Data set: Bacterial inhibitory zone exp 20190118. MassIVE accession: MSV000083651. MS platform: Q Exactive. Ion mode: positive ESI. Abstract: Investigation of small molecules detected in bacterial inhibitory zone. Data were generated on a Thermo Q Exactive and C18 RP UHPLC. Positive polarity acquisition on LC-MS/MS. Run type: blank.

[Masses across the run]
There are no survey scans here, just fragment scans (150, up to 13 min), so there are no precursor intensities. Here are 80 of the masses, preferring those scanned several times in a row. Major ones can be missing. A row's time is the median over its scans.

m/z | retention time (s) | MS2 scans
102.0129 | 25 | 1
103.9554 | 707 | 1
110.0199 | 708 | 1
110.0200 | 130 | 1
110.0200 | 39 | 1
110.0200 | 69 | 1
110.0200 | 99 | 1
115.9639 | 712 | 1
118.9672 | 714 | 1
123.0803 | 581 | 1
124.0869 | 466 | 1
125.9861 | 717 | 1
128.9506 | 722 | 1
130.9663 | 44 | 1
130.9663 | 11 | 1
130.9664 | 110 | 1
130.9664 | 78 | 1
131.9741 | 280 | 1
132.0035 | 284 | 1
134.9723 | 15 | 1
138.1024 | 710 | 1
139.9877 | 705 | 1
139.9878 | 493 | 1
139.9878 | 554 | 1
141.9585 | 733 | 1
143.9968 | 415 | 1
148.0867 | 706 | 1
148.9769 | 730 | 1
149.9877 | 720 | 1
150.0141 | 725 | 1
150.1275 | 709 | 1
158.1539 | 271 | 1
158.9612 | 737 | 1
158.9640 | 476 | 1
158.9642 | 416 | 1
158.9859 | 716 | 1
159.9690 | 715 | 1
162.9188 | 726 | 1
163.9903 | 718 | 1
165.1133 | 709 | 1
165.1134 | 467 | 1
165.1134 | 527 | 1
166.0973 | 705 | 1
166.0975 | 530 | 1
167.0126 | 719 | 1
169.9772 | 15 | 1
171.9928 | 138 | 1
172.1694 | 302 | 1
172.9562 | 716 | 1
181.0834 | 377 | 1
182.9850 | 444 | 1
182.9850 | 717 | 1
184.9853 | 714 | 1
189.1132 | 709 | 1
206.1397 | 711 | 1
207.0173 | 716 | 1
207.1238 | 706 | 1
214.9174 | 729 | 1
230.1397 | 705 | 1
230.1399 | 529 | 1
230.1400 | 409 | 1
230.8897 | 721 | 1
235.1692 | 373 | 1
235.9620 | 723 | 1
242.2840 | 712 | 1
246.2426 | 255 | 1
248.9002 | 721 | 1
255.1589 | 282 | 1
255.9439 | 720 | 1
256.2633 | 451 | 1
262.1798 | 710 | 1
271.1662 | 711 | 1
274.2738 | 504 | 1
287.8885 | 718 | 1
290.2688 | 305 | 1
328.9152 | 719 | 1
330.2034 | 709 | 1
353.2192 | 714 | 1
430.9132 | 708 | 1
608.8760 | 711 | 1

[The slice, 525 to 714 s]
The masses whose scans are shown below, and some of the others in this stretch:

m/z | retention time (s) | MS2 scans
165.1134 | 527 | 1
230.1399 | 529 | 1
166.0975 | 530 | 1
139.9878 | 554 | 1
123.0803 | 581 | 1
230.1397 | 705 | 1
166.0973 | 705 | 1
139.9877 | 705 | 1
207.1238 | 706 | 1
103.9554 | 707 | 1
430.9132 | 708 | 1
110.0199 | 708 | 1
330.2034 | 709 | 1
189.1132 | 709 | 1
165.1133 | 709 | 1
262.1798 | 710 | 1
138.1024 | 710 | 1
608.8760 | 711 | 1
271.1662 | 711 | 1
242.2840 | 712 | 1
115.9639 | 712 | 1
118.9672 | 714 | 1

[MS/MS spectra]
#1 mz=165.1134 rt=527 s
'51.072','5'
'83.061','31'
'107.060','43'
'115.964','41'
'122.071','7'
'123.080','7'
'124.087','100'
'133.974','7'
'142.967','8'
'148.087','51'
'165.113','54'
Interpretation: Best ion formula, uncertain: C8H13N4+.
Peak assignments: 83.061 C4H7N2+ loss of C4H6N2; 107.060 C6H7N2+ loss of C2H6N2; 122.071 C6H8N3+ loss of C2H5N; 124.087 C6H10N3+ loss of C2H3N; 148.087 C8H10N3+ loss of NH3; 165.113 C8H13N4+ precursor

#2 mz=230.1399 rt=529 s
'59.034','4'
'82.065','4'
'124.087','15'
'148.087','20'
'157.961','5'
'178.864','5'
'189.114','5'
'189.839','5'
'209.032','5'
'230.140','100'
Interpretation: Composition C12H16N5+; not identified further.
Peak assignments: 82.065 C5H8N+; 124.087 C6H10N3+; 148.087 C8H10N3+ loss of C4H6N2; 189.114 C10H13N4+ loss of C2H3N; 230.140 C12H16N5+ precursor

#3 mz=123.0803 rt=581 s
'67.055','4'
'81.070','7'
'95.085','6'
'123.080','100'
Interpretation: Likely formula C8H10O ([M+H]+, ion C8H11O+).
Structure candidates for C8H10O [M+H]+, most likely first: 0.18 4-Ethylphenol, CCc1ccc(O)cc1; 0.04 2-Phenylethanol, OCCc1ccccc1; 0.03 2-Ethylphenol, CCc1ccccc1O; 0.03 2-Methylbenzyl alcohol, Cc1ccccc1CO; 0.72 not listed
Peak assignments: 67.055 C5H7+ loss of C3H4O; 81.070 C6H9+ loss of C2H2O; 95.085 C7H11+ loss of CO; 123.080 C8H11O+ precursor

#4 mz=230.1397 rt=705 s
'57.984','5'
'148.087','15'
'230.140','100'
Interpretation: Composition C12H16N5+; not identified further. This ion alone may not settle the call.
Peak assignments: 148.087 C8H10N3+ loss of C4H6N2; 230.140 C12H16N5+ precursor

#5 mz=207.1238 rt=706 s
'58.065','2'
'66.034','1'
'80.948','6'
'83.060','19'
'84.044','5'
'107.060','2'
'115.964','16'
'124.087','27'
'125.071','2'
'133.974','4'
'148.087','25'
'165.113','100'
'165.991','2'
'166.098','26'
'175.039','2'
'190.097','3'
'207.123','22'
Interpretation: Composition C10H15N4O+; not identified further.
Peak assignments: 83.060 C4H7N2+; 84.044 C4H6NO+; 124.087 C6H10N3+ loss of C4H5NO; 148.087 C8H10N3+ loss of C2H5NO; 165.113 C8H13N4+ loss of C2H2O; 166.098 C8H12N3O+ loss of C2H3N; 207.123 C10H15N4O+ precursor

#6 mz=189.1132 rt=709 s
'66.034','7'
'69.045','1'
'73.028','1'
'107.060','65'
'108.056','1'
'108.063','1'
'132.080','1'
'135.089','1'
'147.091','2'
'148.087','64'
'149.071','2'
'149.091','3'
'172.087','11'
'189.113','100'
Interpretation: Composition C10H13N4+; not identified further.
Peak assignments: 66.034 C4H4N+; 107.060 C6H7N2+ loss of C4H6N2; 148.087 C8H10N3+ loss of C2H3N; 172.087 C10H10N3+ loss of NH3; 189.113 C10H13N4+ precursor

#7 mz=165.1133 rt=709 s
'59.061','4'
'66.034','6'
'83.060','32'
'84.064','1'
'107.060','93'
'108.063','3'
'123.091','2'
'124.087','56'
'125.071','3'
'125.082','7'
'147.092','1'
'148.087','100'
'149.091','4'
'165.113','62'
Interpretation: Composition C8H13N4+; not identified further.
Peak assignments: 66.034 C4H4N+ loss of C4H9N3; 83.060 C4H7N2+ loss of C4H6N2; 107.060 C6H7N2+ loss of C2H6N2; 124.087 C6H10N3+ loss of C2H3N; 125.082 C5H9N4+ loss of C3H4; 148.087 C8H10N3+ loss of NH3; 165.113 C8H13N4+ precursor

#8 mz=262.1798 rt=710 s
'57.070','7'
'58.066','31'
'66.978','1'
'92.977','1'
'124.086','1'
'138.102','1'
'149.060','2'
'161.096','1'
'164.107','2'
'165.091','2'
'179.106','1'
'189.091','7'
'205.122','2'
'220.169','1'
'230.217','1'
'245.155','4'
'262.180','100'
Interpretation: Composition C16H24NO2+; not identified further.
Peak assignments: 57.070 C4H9+; 58.066 C3H8N+; 149.060 C9H9O2+; 164.107 C10H14NO+ loss of C6H10O; 165.091 C10H13O2+ loss of C6H11N; 179.106 C11H15O2+ loss of C5H9N; 189.091 C12H13O2+ loss of C4H11N; 205.122 C13H17O2+ loss of C3H7N; 220.169 C14H22NO+ loss of C2H2O; 245.155 C16H21O2+ loss of NH3; 262.180 C16H24NO2+ precursor

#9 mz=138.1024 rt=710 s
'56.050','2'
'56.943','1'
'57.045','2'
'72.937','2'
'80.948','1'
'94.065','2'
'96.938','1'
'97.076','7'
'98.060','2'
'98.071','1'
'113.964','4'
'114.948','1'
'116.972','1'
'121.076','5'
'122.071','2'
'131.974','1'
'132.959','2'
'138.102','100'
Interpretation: Composition C7H12N3+; not identified further.
Peak assignments: 56.050 C3H6N+ loss of C4H6N2; 57.045 C2H5N2+ loss of C5H7N; 94.065 C6H8N+ loss of CH4N2; 97.076 C5H9N2+ loss of C2H3N; 98.071 C4H8N3+ loss of C3H4; 121.076 C7H9N2+ loss of NH3; 122.071 C6H8N3+ loss of CH4; 138.102 C7H12N3+ precursor

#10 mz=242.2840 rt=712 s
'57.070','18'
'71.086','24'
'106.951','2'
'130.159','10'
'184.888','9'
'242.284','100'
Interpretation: Composition C16H36N+; not identified further.
Peak assignments: 57.070 C4H9+; 71.086 C5H11+; 130.159 C8H20N+; 242.284 C16H36N+ precursor

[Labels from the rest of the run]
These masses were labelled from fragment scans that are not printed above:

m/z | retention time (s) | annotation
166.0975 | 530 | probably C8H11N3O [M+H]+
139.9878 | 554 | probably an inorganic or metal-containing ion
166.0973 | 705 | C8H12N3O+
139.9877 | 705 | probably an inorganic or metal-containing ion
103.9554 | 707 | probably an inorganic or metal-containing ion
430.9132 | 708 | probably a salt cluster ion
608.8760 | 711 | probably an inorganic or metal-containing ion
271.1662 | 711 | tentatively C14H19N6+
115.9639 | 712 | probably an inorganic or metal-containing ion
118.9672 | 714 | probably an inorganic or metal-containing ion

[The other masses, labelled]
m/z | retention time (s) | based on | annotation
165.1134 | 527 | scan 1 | tentatively C8H13N4+
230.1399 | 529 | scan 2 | C12H16N5+
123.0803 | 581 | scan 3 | probably C8H10O [M+H]+
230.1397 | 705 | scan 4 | probably C12H16N5+
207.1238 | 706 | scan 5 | C10H15N4O+
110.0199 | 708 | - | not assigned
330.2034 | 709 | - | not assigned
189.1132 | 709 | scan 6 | C10H13N4+
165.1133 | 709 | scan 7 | C8H13N4+
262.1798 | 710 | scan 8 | C16H24NO2+
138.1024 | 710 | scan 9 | C7H12N3+
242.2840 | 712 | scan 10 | C16H36N+